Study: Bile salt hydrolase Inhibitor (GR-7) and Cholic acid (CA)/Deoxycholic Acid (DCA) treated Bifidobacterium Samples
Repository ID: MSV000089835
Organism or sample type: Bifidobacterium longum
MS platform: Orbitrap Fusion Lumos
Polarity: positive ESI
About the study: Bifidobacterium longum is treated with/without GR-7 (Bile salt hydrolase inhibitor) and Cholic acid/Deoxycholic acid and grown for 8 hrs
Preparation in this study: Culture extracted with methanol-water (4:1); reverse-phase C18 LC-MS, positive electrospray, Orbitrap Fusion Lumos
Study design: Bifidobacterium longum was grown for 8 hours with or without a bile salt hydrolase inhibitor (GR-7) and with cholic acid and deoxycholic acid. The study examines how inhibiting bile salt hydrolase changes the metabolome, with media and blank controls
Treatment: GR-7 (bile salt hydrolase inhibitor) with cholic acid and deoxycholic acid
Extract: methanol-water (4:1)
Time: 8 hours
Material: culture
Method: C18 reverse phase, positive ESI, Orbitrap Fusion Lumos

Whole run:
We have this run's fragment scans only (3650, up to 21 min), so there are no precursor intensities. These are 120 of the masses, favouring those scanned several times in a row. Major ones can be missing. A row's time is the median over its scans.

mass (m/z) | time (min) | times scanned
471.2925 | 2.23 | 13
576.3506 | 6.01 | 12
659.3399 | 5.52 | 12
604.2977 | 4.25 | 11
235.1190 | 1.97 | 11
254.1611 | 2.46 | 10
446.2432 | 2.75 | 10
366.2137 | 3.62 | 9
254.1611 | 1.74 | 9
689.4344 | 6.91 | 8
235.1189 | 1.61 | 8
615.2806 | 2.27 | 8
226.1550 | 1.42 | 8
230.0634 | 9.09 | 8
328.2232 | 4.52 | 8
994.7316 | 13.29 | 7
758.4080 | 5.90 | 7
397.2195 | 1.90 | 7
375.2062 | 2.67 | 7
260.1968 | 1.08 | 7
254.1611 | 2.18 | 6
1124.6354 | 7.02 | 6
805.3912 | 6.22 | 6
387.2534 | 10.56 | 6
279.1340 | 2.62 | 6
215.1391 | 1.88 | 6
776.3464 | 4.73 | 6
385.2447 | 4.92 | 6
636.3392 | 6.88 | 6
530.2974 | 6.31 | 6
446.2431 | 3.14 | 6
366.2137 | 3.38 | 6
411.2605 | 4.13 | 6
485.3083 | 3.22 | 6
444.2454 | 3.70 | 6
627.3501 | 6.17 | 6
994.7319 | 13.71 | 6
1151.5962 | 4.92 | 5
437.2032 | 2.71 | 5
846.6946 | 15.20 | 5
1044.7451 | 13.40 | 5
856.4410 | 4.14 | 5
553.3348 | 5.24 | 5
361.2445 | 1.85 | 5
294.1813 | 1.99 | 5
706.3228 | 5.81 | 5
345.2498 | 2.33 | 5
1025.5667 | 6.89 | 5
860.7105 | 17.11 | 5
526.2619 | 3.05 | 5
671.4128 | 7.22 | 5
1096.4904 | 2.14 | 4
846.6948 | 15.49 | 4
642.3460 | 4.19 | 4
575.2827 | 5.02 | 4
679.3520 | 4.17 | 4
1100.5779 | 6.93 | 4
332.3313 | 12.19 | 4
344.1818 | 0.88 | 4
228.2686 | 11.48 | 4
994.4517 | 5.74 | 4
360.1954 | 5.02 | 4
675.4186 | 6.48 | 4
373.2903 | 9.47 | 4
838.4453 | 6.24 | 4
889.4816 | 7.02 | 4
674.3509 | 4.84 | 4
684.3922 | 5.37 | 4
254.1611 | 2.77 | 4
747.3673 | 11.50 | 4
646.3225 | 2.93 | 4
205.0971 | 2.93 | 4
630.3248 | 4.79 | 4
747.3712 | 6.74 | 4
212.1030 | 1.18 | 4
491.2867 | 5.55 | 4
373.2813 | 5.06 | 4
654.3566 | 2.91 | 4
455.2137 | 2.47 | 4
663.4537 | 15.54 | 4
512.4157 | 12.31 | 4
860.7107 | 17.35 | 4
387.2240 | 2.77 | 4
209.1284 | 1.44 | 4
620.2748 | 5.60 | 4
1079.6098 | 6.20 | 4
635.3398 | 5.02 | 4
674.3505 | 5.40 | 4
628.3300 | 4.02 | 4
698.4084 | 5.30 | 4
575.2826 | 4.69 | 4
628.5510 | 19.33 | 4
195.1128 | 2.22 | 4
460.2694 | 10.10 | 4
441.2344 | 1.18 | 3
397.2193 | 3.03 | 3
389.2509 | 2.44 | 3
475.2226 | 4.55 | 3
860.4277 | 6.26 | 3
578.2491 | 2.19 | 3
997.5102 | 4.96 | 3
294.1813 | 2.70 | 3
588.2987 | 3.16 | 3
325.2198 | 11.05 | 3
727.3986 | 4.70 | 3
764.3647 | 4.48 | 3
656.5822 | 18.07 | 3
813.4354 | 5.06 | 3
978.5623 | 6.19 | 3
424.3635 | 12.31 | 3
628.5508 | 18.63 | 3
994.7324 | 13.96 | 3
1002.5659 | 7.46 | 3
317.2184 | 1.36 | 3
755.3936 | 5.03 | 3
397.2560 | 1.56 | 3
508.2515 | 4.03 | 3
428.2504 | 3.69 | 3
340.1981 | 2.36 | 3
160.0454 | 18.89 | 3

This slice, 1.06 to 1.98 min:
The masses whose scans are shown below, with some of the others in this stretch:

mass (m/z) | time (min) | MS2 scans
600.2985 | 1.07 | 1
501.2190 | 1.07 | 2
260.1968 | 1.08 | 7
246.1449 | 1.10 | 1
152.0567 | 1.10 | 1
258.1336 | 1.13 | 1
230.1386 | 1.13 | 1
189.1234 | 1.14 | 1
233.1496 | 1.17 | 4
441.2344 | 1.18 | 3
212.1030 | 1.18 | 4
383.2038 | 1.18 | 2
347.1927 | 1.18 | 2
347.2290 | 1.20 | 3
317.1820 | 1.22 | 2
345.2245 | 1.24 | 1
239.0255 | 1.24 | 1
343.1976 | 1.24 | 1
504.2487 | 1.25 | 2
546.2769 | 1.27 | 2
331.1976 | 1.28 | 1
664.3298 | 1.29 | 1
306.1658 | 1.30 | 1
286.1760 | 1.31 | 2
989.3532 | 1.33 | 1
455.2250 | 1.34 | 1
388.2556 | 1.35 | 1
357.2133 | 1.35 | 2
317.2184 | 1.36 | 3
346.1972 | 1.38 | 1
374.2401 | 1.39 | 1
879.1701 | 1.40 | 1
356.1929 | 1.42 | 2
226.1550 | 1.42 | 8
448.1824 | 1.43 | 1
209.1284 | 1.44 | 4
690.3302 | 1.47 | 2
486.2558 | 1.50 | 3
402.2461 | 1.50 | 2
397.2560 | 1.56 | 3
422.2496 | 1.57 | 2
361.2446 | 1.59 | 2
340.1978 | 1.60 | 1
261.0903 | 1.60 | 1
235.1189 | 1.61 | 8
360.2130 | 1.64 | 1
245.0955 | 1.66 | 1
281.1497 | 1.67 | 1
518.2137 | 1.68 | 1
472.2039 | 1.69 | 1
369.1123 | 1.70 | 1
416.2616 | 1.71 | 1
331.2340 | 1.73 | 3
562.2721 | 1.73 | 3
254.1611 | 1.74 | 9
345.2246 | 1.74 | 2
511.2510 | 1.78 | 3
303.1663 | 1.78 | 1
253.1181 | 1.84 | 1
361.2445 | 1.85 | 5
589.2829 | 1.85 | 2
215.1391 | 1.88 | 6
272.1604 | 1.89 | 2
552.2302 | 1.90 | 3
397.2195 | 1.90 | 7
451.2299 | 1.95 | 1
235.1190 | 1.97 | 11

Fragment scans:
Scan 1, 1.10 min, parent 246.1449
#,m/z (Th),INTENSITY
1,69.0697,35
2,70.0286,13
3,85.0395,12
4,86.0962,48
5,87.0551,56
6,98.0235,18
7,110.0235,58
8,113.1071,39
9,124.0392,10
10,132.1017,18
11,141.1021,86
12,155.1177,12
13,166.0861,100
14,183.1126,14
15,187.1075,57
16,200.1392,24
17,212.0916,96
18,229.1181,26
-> Ion C10H20N3O4+, likely [M+H]+ of C10H19N3O4; structure open. Estimated probability 1.00.
Annotated peaks:
- m/z 229.1181 C10H17N2O4+ (NH3 lost)
- m/z 200.1392 C9H18N3O2+ (CH2O2 lost)
- m/z 187.1075 C8H15N2O3+ (C2H5NO lost)
- m/z 183.1126 C9H15N2O2+ (CH5NO2 lost)
- m/z 166.0861 C9H12NO2+
- m/z 155.1177 C8H15N2O+ (C2H5NO3 lost)
- m/z 141.1021 C7H13N2O+ (C3H7NO3 lost)
- m/z 132.1017 C6H14NO2+ (C4H6N2O2 lost)
- m/z 124.0392 C6H6NO2+
- m/z 113.1071 C6H13N2+ (C4H7NO4 lost)
- m/z 110.0235 C5H4NO2+
- m/z 98.0235 C4H4NO2+ (C6H16N2O2 lost)
- m/z 87.0551 C3H7N2O+ (C7H13NO3 lost)
- m/z 86.0962 C5H12N+ (C5H8N2O4 lost)
- m/z 85.0395 C3H5N2O+ (C7H15NO3 lost)
- m/z 70.0286 C3H4NO+ (C7H16N2O3 lost)
- m/z 69.0697 C5H9+ (C5H11N3O4 lost)
Chance of each structure for C10H19N3O4 [M+H]+:
- Asparaginyl-Isoleucine, CCC(C)C(NC(=O)C(N)CC(N)=O)C(=O)O, p=18%
- Asn-Leu, CC(C)CC(NC(=O)C(N)CC(N)=O)C(=O)O, p=4%
- none of these, p=78%

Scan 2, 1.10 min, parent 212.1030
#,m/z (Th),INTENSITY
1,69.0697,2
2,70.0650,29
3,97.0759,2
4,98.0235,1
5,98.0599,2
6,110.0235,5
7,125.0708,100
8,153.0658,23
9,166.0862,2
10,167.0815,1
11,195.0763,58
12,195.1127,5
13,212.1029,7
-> Ion C9H14N3O3+, likely [M+H]+ of C9H13N3O3; structure open. Estimated probability 0.98. Class: Carboxylic acids and derivatives.
Annotated peaks:
- m/z 212.1029 precursor
- m/z 195.0763 C9H11N2O3+ (NH3 lost)
- m/z 153.0658 C7H9N2O2+ (C2H5NO lost)
- m/z 125.0708 C6H9N2O+ (C3H5NO2 lost)
- m/z 110.0235 C5H4NO2+ (C4H10N2O lost)
- m/z 70.0650 C4H8N+ (C5H6N2O3 lost)
Chance of each structure for C9H13N3O3 [M+H]+:
- NC(=O)CC1NC(=O)C2CCCN2C1=O (in silico), p=12%
- none of these, p=88%

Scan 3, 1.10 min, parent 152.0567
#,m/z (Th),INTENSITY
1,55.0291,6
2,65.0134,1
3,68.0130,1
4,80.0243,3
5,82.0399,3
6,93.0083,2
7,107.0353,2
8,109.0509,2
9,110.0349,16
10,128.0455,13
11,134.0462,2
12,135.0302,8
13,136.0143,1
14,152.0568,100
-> The ion is C5H6N5O+. Estimated probability 1.00.
Annotated peaks:
- m/z 152.0568 precursor
- m/z 135.0302 C5H3N4O+ (NH3 lost)
- m/z 134.0462 C5H4N5+ (H2O lost)
- m/z 110.0349 C4H4N3O+ (CH2N2 lost)
- m/z 109.0509 C4H5N4+ (HNCO lost)
- m/z 107.0353 C4H3N4+ (CH3NO lost)
- m/z 93.0083 C4HN2O+ (CH5N3 lost)
- m/z 82.0399 C3H4N3+ (C2H2N2O lost)
- m/z 80.0243 C3H2N3+ (C2H4N2O lost)
- m/z 65.0134 C3HN2+ (C2H5N3O lost)
- m/z 55.0291 C2H3N2+ (C3H3N3O lost)

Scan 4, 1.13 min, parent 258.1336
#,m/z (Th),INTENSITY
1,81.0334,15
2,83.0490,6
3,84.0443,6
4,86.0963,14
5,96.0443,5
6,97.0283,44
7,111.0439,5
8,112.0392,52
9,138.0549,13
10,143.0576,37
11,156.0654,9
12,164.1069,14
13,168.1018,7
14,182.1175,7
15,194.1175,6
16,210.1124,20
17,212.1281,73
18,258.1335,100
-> The ion is C12H20NO5+. Estimated probability 0.99. Class: Carboxylic acids and derivatives.
Annotated peaks:
- m/z 258.1335 precursor
- m/z 212.1281 C11H18NO3+ (CH2O2 lost)
- m/z 210.1124 C11H16NO3+ (CH4O2 lost)
- m/z 194.1175 C11H16NO2+ (CH2O2 + H2O lost)
- m/z 182.1175 C10H16NO2+ (C2H4O3 lost)
- m/z 168.1018 C9H14NO2+ (C3H6O3 lost)
- m/z 164.1069 C10H14NO+ (C2H6O4 lost)
- m/z 156.0654 C7H10NO3+ (C5H10O2 lost)
- m/z 138.0549 C7H8NO2+ (C5H12O3 lost)
- m/z 112.0392 C5H6NO2+ (C7H14O3 lost)
- m/z 111.0439 C6H7O2+ (C6H13NO3 lost)
- m/z 97.0283 C5H5O2+ (C7H15NO3 lost)
- m/z 96.0443 C5H6NO+ (C7H14O4 lost)
- m/z 86.0963 C5H12N+ (C7H8O5 lost)
- m/z 84.0443 C4H6NO+ (C8H14O4 lost)
- m/z 83.0490 C5H7O+ (C7H13NO4 lost)
- m/z 81.0334 C5H5O+ (C7H15NO4 lost)

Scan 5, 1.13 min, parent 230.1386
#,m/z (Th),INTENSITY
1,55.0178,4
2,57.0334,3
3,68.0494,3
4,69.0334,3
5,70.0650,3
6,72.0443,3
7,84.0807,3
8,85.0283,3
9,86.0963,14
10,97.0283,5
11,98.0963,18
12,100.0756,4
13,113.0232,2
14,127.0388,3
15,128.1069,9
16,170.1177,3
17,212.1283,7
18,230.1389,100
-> The ion is C11H20NO4+. Estimated probability 0.99.
Annotated peaks:
- m/z 230.1389 precursor
- m/z 212.1283 C11H18NO3+ (H2O lost)
- m/z 170.1177 C9H16NO2+ (C2H4O2 lost)
- m/z 128.1069 C7H14NO+ (C4H6O3 lost)
- m/z 127.0388 C6H7O3+ (C5H13NO lost)
- m/z 113.0232 C5H5O3+ (C6H15NO lost)
- m/z 100.0756 C5H10NO+ (C6H10O3 lost)
- m/z 98.0963 C6H12N+ (C5H8O4 lost)
- m/z 97.0283 C5H5O2+ (C6H15NO2 lost)
- m/z 86.0963 C5H12N+ (C6H8O4 lost)
- m/z 85.0283 C4H5O2+ (C7H15NO2 lost)
- m/z 84.0807 C5H10N+ (C6H10O4 lost)
- m/z 72.0443 C3H6NO+ (C8H14O3 lost)
- m/z 70.0650 C4H8N+ (C7H12O4 lost)
- m/z 69.0334 C4H5O+ (C7H15NO3 lost)
- m/z 68.0494 C4H6N+ (C7H14O4 lost)
- m/z 57.0334 C3H5O+ (C8H15NO3 lost)
- m/z 55.0178 C3H3O+ (C8H17NO3 lost)

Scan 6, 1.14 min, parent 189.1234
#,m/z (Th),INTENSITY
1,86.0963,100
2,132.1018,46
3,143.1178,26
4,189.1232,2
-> The ion is C8H17N2O3+. Estimated probability 1.00. Class: Carboxylic acids and derivatives. May be an in-source fragment.
Annotated peaks:
- m/z 189.1232 precursor
- m/z 143.1178 C7H15N2O+ (CH2O2 lost)
- m/z 132.1018 C6H14NO2+ (C2H3NO lost)
- m/z 86.0963 C5H12N+ (C3H5NO3 lost)

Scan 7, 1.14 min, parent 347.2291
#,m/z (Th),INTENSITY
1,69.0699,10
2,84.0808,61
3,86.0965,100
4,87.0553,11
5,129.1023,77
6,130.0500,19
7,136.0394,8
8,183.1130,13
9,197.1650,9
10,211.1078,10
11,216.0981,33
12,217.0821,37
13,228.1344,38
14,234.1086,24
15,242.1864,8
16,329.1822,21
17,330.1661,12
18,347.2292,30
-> Tentatively Lys-Ser-Ile, CCC(C)C(NC(=O)C(CO)NC(=O)C(N)CCCCN)C(=O)O or a related isomer (C15H30N4O5, [M+H]+). Estimated probability 0.51. Class: Polypeptides.
Annotated peaks:
- m/z 347.2292 precursor
- m/z 242.1864 C12H24N3O2+ (C3H7NO3 lost)
- m/z 234.1086 C8H16N3O5+ (C7H15N lost)
- m/z 228.1344 C10H18N3O3+ (C5H13NO2 lost)
- m/z 217.0821 C8H13N2O5+ (C7H18N2 lost)
- m/z 216.0981 C8H14N3O4+ (C7H17NO lost)
- m/z 197.1650 C11H21N2O+ (C4H10N2O4 lost)
- m/z 183.1130 C9H15N2O2+ (C6H16N2O3 lost)
- m/z 136.0394 C7H6NO2+
- m/z 130.0500 C5H8NO3+
- m/z 129.1023 C6H13N2O+
- m/z 87.0553 C3H7N2O+
- m/z 86.0965 C5H12N+
- m/z 84.0808 C5H10N+
- m/z 69.0699 C5H9+

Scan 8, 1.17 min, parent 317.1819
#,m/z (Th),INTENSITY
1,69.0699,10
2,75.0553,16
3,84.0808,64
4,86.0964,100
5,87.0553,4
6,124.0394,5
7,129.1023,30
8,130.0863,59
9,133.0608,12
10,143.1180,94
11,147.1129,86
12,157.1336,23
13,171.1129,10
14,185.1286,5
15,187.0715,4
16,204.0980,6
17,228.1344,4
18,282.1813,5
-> Ion C13H25N4O5+, likely [M+H]+ of C13H24N4O5; structure open. Estimated probability 0.92.
Annotated peaks:
- m/z 228.1344 C10H18N3O3+ (C3H7NO2 lost)
- m/z 204.0980 C7H14N3O4+ (C6H11NO lost)
- m/z 185.1286 C9H17N2O2+ (C4H8N2O3 lost)
- m/z 171.1129 C8H15N2O2+ (C5H10N2O3 lost)
- m/z 157.1336 C8H17N2O+ (C5H8N2O4 lost)
- m/z 147.1129 C6H15N2O2+ (C7H10N2O3 lost)
- m/z 143.1180 C7H15N2O+ (C6H10N2O4 lost)
- m/z 133.0608 C4H9N2O3+ (C9H16N2O2 lost)
- m/z 130.0863 C6H12NO2+ (C7H13N3O3 lost)
- m/z 129.1023 C6H13N2O+ (C7H12N2O4 lost)
- m/z 124.0394 C6H6NO2+ (C7H19N3O3 lost)
- m/z 86.0964 C5H12N+
- m/z 84.0808 C5H10N+
- m/z 75.0553 C2H7N2O+
- m/z 69.0699 C5H9+

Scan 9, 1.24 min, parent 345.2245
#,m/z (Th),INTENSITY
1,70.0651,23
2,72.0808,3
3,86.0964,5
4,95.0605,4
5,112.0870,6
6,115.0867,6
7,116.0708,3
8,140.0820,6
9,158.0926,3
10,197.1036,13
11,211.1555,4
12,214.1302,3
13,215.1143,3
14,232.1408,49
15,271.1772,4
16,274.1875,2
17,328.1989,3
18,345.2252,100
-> Tentatively Gly-Arg-Ile, CCC(C)C(NC(=O)C(CCCN=C(N)N)NC(=O)CN)C(=O)O or a related isomer (C14H28N6O4, [M+H]+). Estimated probability 0.51.
Annotated peaks:
- m/z 345.2252 precursor
- m/z 274.1875 C11H24N5O3+ (C3H5NO lost)
- m/z 271.1772 C12H23N4O3+ (C2H6N2O lost)
- m/z 232.1408 C8H18N5O3+ (C6H11NO lost)
- m/z 215.1143 C8H15N4O3+ (C6H14N2O lost)
- m/z 214.1302 C8H16N5O2+ (C6H13NO2 lost)
- m/z 211.1555 C10H19N4O+ (C4H10N2O3 lost)
- m/z 197.1036 C8H13N4O2+ (C6H16N2O2 lost)
- m/z 158.0926 C6H12N3O2+ (C8H17N3O2 lost)
- m/z 140.0820 C6H10N3O+
- m/z 116.0708 C5H10NO2+
- m/z 115.0867 C5H11N2O+
- m/z 112.0870 C5H10N3+
- m/z 95.0605 C5H7N2+
- m/z 86.0964 C5H12N+
- m/z 72.0808 C4H10N+
- m/z 70.0651 C4H8N+

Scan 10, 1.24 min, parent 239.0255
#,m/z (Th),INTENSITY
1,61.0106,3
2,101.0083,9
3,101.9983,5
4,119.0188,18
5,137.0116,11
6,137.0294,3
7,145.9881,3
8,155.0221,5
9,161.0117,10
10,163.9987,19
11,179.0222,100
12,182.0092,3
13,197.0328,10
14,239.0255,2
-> Likely metal adduct ion. Estimated probability 0.59.

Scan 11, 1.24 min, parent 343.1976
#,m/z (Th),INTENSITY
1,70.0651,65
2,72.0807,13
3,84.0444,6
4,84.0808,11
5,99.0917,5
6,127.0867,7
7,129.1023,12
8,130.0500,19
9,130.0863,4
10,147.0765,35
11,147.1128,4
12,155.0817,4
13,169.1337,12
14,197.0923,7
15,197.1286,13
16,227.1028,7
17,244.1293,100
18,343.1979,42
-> Tentatively Val-Pro-Gln, CC(C)C(N)C(=O)N1CCCC1C(=O)NC(CCC(N)=O)C(=O)O or a related isomer (C15H26N4O5, [M+H]+). Estimated probability 0.69. Class: Carboxylic acids and derivatives.
Annotated peaks:
- m/z 343.1979 precursor
- m/z 244.1293 C10H18N3O4+ (C5H9NO lost)
- m/z 227.1028 C10H15N2O4+ (C5H12N2O lost)
- m/z 197.1286 C10H17N2O2+ (C5H10N2O3 lost)
- m/z 197.0923 C9H13N2O3+ (C6H14N2O2 lost)
- m/z 169.1337 C9H17N2O+ (C6H10N2O4 lost)
- m/z 147.0765 C5H11N2O3+ (C10H16N2O2 lost)
- m/z 130.0500 C5H8NO3+
- m/z 129.1023 C6H13N2O+
- m/z 127.0867 C6H11N2O+
- m/z 99.0917 C5H11N2+
- m/z 84.0808 C5H10N+
- m/z 84.0444 C4H6NO+
- m/z 72.0807 C4H10N+
- m/z 70.0651 C4H8N+

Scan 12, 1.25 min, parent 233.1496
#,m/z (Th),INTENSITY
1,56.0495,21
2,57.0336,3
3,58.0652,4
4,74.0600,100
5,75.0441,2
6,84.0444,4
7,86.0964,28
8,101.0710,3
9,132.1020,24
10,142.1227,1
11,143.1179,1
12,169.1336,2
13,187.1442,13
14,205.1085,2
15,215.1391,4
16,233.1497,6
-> Ion C10H21N2O4+, likely [M+H]+ of C10H20N2O4; structure open. Estimated probability 0.99.
Annotated peaks:
- m/z 233.1497 precursor
- m/z 187.1442 C9H19N2O2+ (CH2O2 lost)
- m/z 132.1020 C6H14NO2+ (C4H7NO2 lost)
- m/z 86.0964 C5H12N+ (C5H9NO4 lost)
- m/z 74.0600 C3H8NO+ (C7H13NO3 lost)
- m/z 56.0495 C3H6N+ (C7H15NO4 lost)

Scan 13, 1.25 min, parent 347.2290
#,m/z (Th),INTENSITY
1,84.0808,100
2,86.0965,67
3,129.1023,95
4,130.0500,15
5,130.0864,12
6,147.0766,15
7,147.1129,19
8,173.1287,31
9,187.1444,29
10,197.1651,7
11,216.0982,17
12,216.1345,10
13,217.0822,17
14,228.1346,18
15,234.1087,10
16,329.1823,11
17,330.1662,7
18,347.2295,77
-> Tentatively Leu-Lys-Ser, CC(C)CC(N)C(=O)NC(CCCCN)C(=O)NC(CO)C(=O)O or a related isomer (C15H30N4O5, [M+H]+). Estimated probability 0.51. Class: Polypeptides.
Annotated peaks:
- m/z 347.2295 precursor
- m/z 234.1087 C8H16N3O5+ (C7H15N lost)
- m/z 228.1346 C10H18N3O3+ (C5H13NO2 lost)
- m/z 217.0822 C8H13N2O5+ (C7H18N2 lost)
- m/z 216.1345 C9H18N3O3+ (C6H13NO2 lost)
- m/z 216.0982 C8H14N3O4+ (C7H17NO lost)
- m/z 197.1651 C11H21N2O+ (C4H10N2O4 lost)
- m/z 187.1444 C9H19N2O2+ (C6H12N2O3 lost)
- m/z 173.1287 C8H17N2O2+ (C7H14N2O3 lost)
- m/z 147.1129 C6H15N2O2+
- m/z 147.0766 C5H11N2O3+
- m/z 130.0864 C6H12NO2+
- m/z 130.0500 C5H8NO3+
- m/z 129.1023 C6H13N2O+
- m/z 86.0965 C5H12N+
- m/z 84.0808 C5H10N+

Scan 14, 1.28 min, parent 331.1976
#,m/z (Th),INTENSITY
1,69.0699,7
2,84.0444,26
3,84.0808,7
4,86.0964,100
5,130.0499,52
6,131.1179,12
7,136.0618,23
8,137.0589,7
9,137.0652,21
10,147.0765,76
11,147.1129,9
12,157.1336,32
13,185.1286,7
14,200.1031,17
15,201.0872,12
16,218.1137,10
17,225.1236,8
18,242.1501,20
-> Tentatively Ile-Ala-Gln, CCC(C)C(N)C(=O)NC(C)C(=O)NC(CCC(N)=O)C(=O)O or a related isomer (C14H26N4O5, [M+H]+). Estimated probability 0.51. Class: Polypeptides.
Annotated peaks:
- m/z 242.1501 C11H20N3O3+ (C3H7NO2 lost)
- m/z 225.1236 C11H17N2O3+ (C3H10N2O2 lost)
- m/z 218.1137 C8H16N3O4+ (C6H11NO lost)
- m/z 201.0872 C8H13N2O4+ (C6H14N2O lost)
- m/z 200.1031 C8H14N3O3+ (C6H13NO2 lost)
- m/z 185.1286 C9H17N2O2+ (C5H10N2O3 lost)
- m/z 157.1336 C8H17N2O+ (C6H10N2O4 lost)
- m/z 147.1129 C6H15N2O2+ (C8H12N2O3 lost)
- m/z 147.0765 C5H11N2O3+ (C9H16N2O2 lost)
- m/z 137.0589 C8H9O2+ (C6H18N4O3 lost)
- m/z 131.1179 C6H15N2O+
- m/z 130.0499 C5H8NO3+
- m/z 86.0964 C5H12N+
- m/z 84.0808 C5H10N+
- m/z 84.0444 C4H6NO+
- m/z 69.0699 C5H9+
Chance of each structure for C14H26N4O5 [M+H]+:
- Ile-Ala-Gln, CCC(C)C(N)C(=O)NC(C)C(=O)NC(CCC(N)=O)C(=O)O, p=38%
- none of these, p=62%

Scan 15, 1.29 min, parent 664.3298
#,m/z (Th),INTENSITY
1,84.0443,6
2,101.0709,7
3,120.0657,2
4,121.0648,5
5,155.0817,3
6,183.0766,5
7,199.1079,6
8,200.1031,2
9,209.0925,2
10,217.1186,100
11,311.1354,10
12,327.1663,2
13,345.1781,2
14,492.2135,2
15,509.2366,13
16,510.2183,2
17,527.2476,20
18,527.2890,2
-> Small ions: 101.0709 C4H9N2O+, 84.0443 C4H6NO+. Ranked ion formulas (unconfirmed): C29H50N3O14+, score 0.08. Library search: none.

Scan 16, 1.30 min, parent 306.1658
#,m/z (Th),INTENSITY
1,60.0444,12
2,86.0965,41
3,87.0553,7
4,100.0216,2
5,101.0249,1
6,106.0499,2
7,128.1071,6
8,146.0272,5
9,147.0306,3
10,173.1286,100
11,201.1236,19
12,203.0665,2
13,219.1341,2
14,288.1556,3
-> Ion C12H24N3O6+, likely [M+H]+ of C12H23N3O6; structure open. Estimated probability 1.00.
Annotated peaks:
- m/z 201.1236 C9H17N2O3+ (C3H7NO3 lost)
- m/z 173.1286 C8H17N2O2+ (C4H7NO4 lost)
- m/z 128.1071 C7H14NO+ (C5H10N2O5 lost)
- m/z 87.0553 C3H7N2O+
- m/z 86.0965 C5H12N+
- m/z 60.0444 C2H6NO+
Chance of each structure for C12H23N3O6 [M+H]+:
- Ser-Leu-Ser, CC(C)CC(NC(=O)C(N)CO)C(=O)NC(CO)C(=O)O, p=16%
- Ser-Ile-Ser, CCC(C)C(NC(=O)C(N)CO)C(=O)NC(CO)C(=O)O, p=4%
- none of these, p=80%

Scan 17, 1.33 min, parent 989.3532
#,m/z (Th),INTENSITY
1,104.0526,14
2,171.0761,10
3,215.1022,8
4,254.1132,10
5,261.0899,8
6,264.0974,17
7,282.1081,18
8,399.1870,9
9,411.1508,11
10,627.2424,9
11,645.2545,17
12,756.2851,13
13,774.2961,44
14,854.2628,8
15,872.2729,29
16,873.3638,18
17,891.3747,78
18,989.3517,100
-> Precursor loses H3PO4 to 891.3747. Small ions: 171.0761 C7H11N2O3+. Formula: undetermined. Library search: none.

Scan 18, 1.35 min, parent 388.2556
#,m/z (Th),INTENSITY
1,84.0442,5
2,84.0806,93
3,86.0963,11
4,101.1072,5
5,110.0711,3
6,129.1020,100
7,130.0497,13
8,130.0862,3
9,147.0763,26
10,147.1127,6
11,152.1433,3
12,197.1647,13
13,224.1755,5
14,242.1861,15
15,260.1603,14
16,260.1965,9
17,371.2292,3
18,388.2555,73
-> Ion C17H34N5O5+, likely [M+H]+ of C17H33N5O5; structure open. Estimated probability 1.00. Class: Polypeptides.
Annotated peaks:
- m/z 388.2555 precursor
- m/z 260.1965 C12H26N3O3+ (C5H8N2O2 lost)
- m/z 260.1603 C11H22N3O4+ (C6H12N2O lost)
- m/z 242.1861 C12H24N3O2+ (C5H10N2O3 lost)
- m/z 224.1755 C12H22N3O+ (C5H12N2O4 lost)
- m/z 197.1647 C11H21N2O+ (C6H13N3O4 lost)
- m/z 147.1127 C6H15N2O2+
- m/z 147.0763 C5H11N2O3+
- m/z 130.0497 C5H8NO3+
- m/z 129.1020 C6H13N2O+
- m/z 101.1072 C5H13N2+
- m/z 86.0963 C5H12N+
- m/z 84.0806 C5H10N+
- m/z 84.0442 C4H6NO+
Chance of each structure for C17H33N5O5 [M+H]+:
- Lys-Leu-Gln, CC(C)CC(NC(=O)C(N)CCCCN)C(=O)NC(CCC(N)=O)C(=O)O, p=14%
- Lys-Ile-Gln, CCC(C)C(NC(=O)C(N)CCCCN)C(=O)NC(CCC(N)=O)C(=O)O, p=4%
- none of these, p=82%

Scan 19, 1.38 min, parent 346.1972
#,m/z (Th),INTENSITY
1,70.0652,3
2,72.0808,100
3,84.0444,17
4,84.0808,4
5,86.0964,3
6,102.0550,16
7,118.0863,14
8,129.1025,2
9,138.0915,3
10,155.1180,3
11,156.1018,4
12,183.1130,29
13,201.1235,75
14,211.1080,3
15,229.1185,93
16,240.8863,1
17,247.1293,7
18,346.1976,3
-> Ion C15H28N3O6+, likely [M+H]+ of C15H27N3O6; structure open. Estimated probability 0.99.
Annotated peaks:
- m/z 346.1976 precursor
- m/z 247.1293 C10H19N2O5+ (C5H9NO lost)
- m/z 229.1185 C10H17N2O4+ (C5H11NO2 lost)
- m/z 201.1235 C9H17N2O3+ (C6H11NO3 lost)
- m/z 183.1130 C9H15N2O2+ (C6H13NO4 lost)
- m/z 118.0863 C5H12NO2+
- m/z 102.0550 C4H8NO2+
- m/z 84.0808 C5H10N+
- m/z 84.0444 C4H6NO+
- m/z 72.0808 C4H10N+
Chance of each structure for C15H27N3O6 [M+H]+:
- Val-Glu-Val, CC(C)C(N)C(=O)NC(CCC(=O)O)C(=O)NC(C(=O)O)C(C)C, p=28%
- Glu-Val-Val, CC(C)C(NC(=O)C(NC(=O)C(N)CCC(=O)O)C(C)C)C(=O)O, p=10%
- none of these, p=62%

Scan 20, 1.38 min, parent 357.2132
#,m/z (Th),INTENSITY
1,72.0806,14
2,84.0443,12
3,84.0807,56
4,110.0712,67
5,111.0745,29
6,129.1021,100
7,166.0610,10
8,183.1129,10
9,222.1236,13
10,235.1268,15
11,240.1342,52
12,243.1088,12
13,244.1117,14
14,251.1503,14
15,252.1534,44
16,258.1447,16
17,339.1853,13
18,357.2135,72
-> Tentative composition C16H29N4O5+. Estimated probability 0.59.
Annotated peaks:
- m/z 357.2135 precursor
- m/z 258.1447 C11H20N3O4+ (C5H9NO lost)
- m/z 251.1503 C12H19N4O2+ (C4H10O3 lost)
- m/z 243.1088 C9H15N4O4+ (C7H14O lost)
- m/z 240.1342 C11H18N3O3+ (C5H11NO2 lost)
- m/z 222.1236 C11H16N3O2+ (C5H13NO3 lost)
- m/z 183.1129 C9H15N2O2+ (C7H14N2O3 lost)
- m/z 166.0610 C7H8N3O2+ (C9H21NO3 lost)
- m/z 129.1021 C6H13N2O+
- m/z 110.0712 C5H8N3+
- m/z 84.0807 C5H10N+
- m/z 84.0443 C4H6NO+
- m/z 72.0806 C4H10N+

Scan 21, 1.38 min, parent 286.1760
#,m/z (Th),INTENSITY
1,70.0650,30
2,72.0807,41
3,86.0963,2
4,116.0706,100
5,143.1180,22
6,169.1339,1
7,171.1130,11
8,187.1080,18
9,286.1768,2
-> Tentatively Ala-Val-Pro, CC(N)C(=O)NC(C(=O)N1CCCC1C(=O)O)C(C)C or a related isomer (C13H23N3O4, [M+H]+). Estimated probability 0.52.
Annotated peaks:
- m/z 286.1768 precursor
- m/z 187.1080 C8H15N2O3+ (C5H9NO lost)
- m/z 171.1130 C8H15N2O2+ (C5H9NO2 lost)
- m/z 143.1180 C7H15N2O+ (C6H9NO3 lost)
- m/z 116.0706 C5H10NO2+ (C8H14N2O2 lost)
- m/z 72.0807 C4H10N+
- m/z 70.0650 C4H8N+

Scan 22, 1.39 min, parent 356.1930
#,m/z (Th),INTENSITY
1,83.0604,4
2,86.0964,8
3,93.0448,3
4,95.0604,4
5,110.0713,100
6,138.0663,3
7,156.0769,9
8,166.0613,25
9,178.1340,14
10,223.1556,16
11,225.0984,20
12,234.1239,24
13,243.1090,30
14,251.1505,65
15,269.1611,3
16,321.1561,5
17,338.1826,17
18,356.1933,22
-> Tentatively CC(C)CC(N)C(=O)NC(Cc1cnc[nH]1)C(=O)NC(CO)C(=O)O or a related isomer (C15H25N5O5, [M+H]+). Estimated probability 0.52. Class: Polypeptides.
Annotated peaks:
- m/z 356.1933 precursor
- m/z 338.1826 C15H24N5O4+ (H2O lost)
- m/z 321.1561 C15H21N4O4+ (H2O + NH3 lost)
- m/z 251.1505 C12H19N4O2+ (C3H7NO3 lost)
- m/z 243.1090 C9H15N4O4+ (C6H11NO lost)
- m/z 234.1239 C12H16N3O2+ (C3H10N2O3 lost)
- m/z 225.0984 C9H13N4O3+ (C6H13NO2 lost)
- m/z 223.1556 C11H19N4O+ (C4H7NO4 lost)
- m/z 178.1340 C10H16N3+ (C5H10N2O5 lost)
- m/z 166.0613 C7H8N3O2+ (C8H18N2O3 lost)
- m/z 156.0769 C6H10N3O2+
- m/z 110.0713 C5H8N3+
- m/z 86.0964 C5H12N+
- m/z 83.0604 C4H7N2+
Chance of each structure for C15H25N5O5 [M+H]+:
- CC(C)CC(N)C(=O)NC(Cc1cnc[nH]1)C(=O)NC(CO)C(=O)O, p=24%
- none of these, p=76%

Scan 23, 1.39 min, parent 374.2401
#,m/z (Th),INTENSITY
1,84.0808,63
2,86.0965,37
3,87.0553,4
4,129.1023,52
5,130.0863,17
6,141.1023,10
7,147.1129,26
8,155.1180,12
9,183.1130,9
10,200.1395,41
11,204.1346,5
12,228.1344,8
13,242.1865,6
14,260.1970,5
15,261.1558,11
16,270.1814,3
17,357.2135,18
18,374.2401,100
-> Tentatively asparagylleucyllysine, CC(C)CC(NC(=O)C(N)CC(N)=O)C(=O)NC(CCCCN)C(=O)O or a related isomer (C16H31N5O5, [M+H]+). Estimated probability 0.51. Class: Polypeptides.
Annotated peaks:
- m/z 374.2401 precursor
- m/z 357.2135 C16H29N4O5+ (NH3 lost)
- m/z 270.1814 C13H24N3O3+ (C3H8N2O2 lost)
- m/z 261.1558 C10H21N4O4+ (C6H11NO lost)
- m/z 260.1970 C12H26N3O3+ (C4H6N2O2 lost)
- m/z 242.1865 C12H24N3O2+ (C4H8N2O3 lost)
- m/z 228.1344 C10H18N3O3+ (C6H14N2O2 lost)
- m/z 204.1346 C8H18N3O3+ (C8H14N2O2 lost)
- m/z 200.1395 C9H18N3O2+ (C7H14N2O3 lost)
- m/z 183.1130 C9H15N2O2+ (C7H17N3O3 lost)
- m/z 155.1180 C8H15N2O+
- m/z 147.1129 C6H15N2O2+
- m/z 141.1023 C7H13N2O+
- m/z 130.0863 C6H12NO2+
- m/z 129.1023 C6H13N2O+
- m/z 87.0553 C3H7N2O+
- m/z 86.0965 C5H12N+
- m/z 84.0808 C5H10N+
Chance of each structure for C16H31N5O5 [M+H]+:
- asparagylleucyllysine, CC(C)CC(NC(=O)C(N)CC(N)=O)C(=O)NC(CCCCN)C(=O)O, p=20%
- asparagylisoleucyllysine, CCC(C)C(NC(=O)C(N)CC(N)=O)C(=O)NC(CCCCN)C(=O)O, p=7%
- none of these, p=73%

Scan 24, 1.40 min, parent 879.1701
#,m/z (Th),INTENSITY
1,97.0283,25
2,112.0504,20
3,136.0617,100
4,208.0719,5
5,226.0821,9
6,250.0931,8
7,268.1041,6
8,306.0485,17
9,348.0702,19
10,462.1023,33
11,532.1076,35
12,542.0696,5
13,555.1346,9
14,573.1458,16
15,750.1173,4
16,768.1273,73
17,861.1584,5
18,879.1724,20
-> Tentative composition C28H37N10O19P2+. Estimated probability 0.58.
Annotated peaks:
- m/z 879.1724 precursor
- m/z 861.1584 C28H35N10O18P2+ (H2O lost)
- m/z 750.1173 C24H30N7O17P2+ (C4H7N3O2 lost)
- m/z 136.0617 C5H6N5+
- m/z 112.0504 C4H6N3O+
- m/z 97.0283 C5H5O2+
Chance of each structure for C28H36N10O19P2 [M+H]+:
- Nc1ccn(C2OC(CO)C(OP(=O)(O)OCC3OC(n4cnc5c(N)ncnc54)C(O)C3OP(=O)(O)OCC3OC(n4ccc(=O)[nH]c4=O)C(O)C3O)C2O)c(=O)n1, p=10%
- Nc1ccn(C2OC(CO)C(OP(=O)(O)OCC3OC(n4ccc(=O)[nH]c4=O)C(O)C3OP(=O)(O)OCC3OC(n4cnc5c(N)ncnc54)C(O)C3O)C2O)c(=O)n1, p=9%
- Nc1ccn(C2OC(COP(=O)(O)OC3C(CO)OC(n4ccc(=O)[nH]c4=O)C3O)C(OP(=O)(O)OCC3OC(n4cnc5c(N)ncnc54)C(O)C3O)C2O)c(=O)n1, p=7%
- none of these, p=74%

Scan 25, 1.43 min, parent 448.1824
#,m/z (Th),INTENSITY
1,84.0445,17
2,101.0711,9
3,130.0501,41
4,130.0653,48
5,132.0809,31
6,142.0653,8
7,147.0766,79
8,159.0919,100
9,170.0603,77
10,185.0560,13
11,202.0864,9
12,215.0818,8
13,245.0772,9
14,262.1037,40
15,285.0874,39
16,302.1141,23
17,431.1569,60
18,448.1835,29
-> [M+H]+ of C20H25N5O7; probably NC(=O)CCC(NC(=O)C(CC(=O)O)NC(=O)C(N)Cc1c[nH]c2ccccc12)C(=O)O or a near isomer. Estimated probability 0.71.
Annotated peaks:
- m/z 448.1835 precursor
- m/z 431.1569 C20H23N4O7+ (NH3 lost)
- m/z 302.1141 C15H16N3O4+ (C5H10N2O3 lost)
- m/z 285.0874 C15H13N2O4+ (C5H13N3O3 lost)
- m/z 262.1037 C9H16N3O6+ (C11H10N2O lost)
- m/z 245.0772 C9H13N2O6+
- m/z 215.0818 C12H11N2O2+
- m/z 202.0864 C12H12NO2+
- m/z 185.0560 C7H9N2O4+
- m/z 170.0603 C11H8NO+
- m/z 159.0919 C10H11N2+
- m/z 147.0766 C5H11N2O3+
- m/z 142.0653 C10H8N+
- m/z 132.0809 C9H10N+
- m/z 130.0653 C9H8N+
- m/z 130.0501 C5H8NO3+
- m/z 101.0711 C4H9N2O+
- m/z 84.0445 C4H6NO+

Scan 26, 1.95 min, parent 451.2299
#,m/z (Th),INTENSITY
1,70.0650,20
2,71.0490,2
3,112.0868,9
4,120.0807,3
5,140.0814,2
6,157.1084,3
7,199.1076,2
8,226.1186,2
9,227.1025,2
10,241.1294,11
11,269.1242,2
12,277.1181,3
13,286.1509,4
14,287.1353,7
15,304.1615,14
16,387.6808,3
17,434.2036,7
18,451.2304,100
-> Tentatively Arg-Phe-Glu, NC(N)=NCCCC(N)C(=O)NC(Cc1ccccc1)C(=O)NC(CCC(=O)O)C(=O)O or a related isomer (C20H30N6O6, [M+H]+). Estimated probability 0.52.
Annotated peaks:
- m/z 451.2304 precursor
- m/z 434.2036 C20H28N5O6+ (NH3 lost)
- m/z 304.1615 C11H22N5O5+ (C9H9NO lost)
- m/z 287.1353 C11H19N4O5+ (C9H12N2O lost)
- m/z 286.1509 C11H20N5O4+ (C9H11NO2 lost)
- m/z 277.1181 C14H17N2O4+ (C6H14N4O2 lost)
- m/z 269.1242 C11H17N4O4+ (C9H14N2O2 lost)
- m/z 241.1294 C10H17N4O3+
- m/z 227.1025 C10H15N2O4+
- m/z 226.1186 C10H16N3O3+
- m/z 199.1076 C9H15N2O3+
- m/z 157.1084 C6H13N4O+
- m/z 140.0814 C6H10N3O+
- m/z 120.0807 C8H10N+
- m/z 112.0868 C5H10N3+
- m/z 71.0490 C4H7O+
- m/z 70.0650 C4H8N+

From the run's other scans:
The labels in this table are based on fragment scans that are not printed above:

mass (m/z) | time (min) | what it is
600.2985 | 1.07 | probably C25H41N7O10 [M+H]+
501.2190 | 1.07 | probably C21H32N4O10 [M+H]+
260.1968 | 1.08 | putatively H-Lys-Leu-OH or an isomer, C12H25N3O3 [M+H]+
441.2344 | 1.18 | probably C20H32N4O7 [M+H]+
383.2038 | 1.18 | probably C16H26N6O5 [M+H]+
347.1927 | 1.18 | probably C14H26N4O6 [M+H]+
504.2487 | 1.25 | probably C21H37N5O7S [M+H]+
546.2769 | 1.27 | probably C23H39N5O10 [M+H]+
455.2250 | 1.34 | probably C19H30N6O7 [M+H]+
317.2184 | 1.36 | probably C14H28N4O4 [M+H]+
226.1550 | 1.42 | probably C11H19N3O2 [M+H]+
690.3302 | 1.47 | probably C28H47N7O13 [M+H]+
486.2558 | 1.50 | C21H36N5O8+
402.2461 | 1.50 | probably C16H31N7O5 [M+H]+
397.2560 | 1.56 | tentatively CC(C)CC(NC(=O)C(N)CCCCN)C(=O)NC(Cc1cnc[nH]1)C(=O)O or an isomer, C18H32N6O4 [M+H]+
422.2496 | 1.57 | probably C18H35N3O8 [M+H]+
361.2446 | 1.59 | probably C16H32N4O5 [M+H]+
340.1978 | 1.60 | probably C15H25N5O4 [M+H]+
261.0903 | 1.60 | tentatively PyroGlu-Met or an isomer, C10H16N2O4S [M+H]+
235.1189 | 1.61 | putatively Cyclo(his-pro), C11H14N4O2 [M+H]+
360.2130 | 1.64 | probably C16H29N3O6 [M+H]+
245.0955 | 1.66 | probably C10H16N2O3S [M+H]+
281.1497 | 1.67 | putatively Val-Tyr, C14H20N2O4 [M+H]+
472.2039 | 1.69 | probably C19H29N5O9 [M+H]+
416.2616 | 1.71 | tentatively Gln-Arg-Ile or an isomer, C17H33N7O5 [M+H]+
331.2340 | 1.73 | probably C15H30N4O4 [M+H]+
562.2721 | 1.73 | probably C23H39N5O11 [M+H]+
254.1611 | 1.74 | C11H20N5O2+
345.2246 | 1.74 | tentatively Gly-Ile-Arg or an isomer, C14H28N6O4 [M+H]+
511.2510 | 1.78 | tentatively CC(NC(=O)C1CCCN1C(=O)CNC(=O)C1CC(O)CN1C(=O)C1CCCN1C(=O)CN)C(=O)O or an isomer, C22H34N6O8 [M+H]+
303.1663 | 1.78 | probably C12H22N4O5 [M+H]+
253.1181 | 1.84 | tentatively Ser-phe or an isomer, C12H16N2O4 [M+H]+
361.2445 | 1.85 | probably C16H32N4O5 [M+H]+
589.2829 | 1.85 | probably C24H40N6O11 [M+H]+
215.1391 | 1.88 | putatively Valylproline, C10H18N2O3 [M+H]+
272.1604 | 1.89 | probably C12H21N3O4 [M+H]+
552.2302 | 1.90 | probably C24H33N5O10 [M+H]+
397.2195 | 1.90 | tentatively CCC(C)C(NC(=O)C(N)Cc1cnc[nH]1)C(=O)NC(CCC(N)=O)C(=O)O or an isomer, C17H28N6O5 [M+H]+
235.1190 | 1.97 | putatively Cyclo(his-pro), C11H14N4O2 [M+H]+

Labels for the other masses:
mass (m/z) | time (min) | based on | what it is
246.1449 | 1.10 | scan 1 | probably C10H19N3O4 [M+H]+
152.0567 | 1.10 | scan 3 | C5H6N5O+
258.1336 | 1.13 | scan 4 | C12H20NO5+
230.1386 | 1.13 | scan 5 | C11H20NO4+
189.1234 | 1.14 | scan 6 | C8H17N2O3+
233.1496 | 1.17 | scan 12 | probably C10H20N2O4 [M+H]+
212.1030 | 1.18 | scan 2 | probably C9H13N3O3 [M+H]+
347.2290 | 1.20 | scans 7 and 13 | tentatively Lys-Ser-Ile or an isomer, C15H30N4O5 [M+H]+
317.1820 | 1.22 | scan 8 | probably C13H24N4O5 [M+H]+
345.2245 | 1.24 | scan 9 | tentatively Gly-Arg-Ile or an isomer, C14H28N6O4 [M+H]+
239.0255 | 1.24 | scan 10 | probably a metal adduct ion
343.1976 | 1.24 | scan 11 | tentatively Val-Pro-Gln or an isomer, C15H26N4O5 [M+H]+
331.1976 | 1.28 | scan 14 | tentatively Ile-Ala-Gln or an isomer, C14H26N4O5 [M+H]+
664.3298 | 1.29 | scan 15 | no label
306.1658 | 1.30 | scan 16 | probably C12H23N3O6 [M+H]+
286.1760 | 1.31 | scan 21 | tentatively Ala-Val-Pro or an isomer, C13H23N3O4 [M+H]+
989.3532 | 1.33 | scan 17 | no label
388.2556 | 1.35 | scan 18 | probably C17H33N5O5 [M+H]+
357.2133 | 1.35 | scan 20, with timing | probably [M+H-NH3]+ of the molecule that gives 374.2401 (tentatively asparagylleucyllysine or an isomer)
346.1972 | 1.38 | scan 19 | probably C15H27N3O6 [M+H]+
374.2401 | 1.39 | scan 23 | tentatively asparagylleucyllysine or an isomer, C16H31N5O5 [M+H]+
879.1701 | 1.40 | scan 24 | tentatively C28H37N10O19P2+
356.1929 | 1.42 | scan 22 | tentatively CC(C)CC(N)C(=O)NC(Cc1cnc[nH]1)C(=O)NC(CO)C(=O)O or an isomer, C15H25N5O5 [M+H]+
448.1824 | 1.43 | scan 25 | likely NC(=O)CCC(NC(=O)C(CC(=O)O)NC(=O)C(N)Cc1c[nH]c2ccccc12)C(=O)O or an isomer, C20H25N5O7 [M+H]+
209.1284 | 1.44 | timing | probably [M+H-NH3]+ of the molecule that gives 226.1550 (C11H19N3O2)
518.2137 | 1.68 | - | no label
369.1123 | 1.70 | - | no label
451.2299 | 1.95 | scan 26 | tentatively Arg-Phe-Glu or an isomer, C20H30N6O6 [M+H]+

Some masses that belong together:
- At 1.39 min, 2 masses probably come from one molecule, tentatively asparagylleucyllysine or an isomer (C16H31N5O5): 374.2401 [M+H]+ and 357.2133 [M+H-NH3]+.
- At 1.42 min, 2 masses probably come from one molecule, C11H19N3O2: 226.1550 [M+H]+ and 209.1284 [M+H-NH3]+.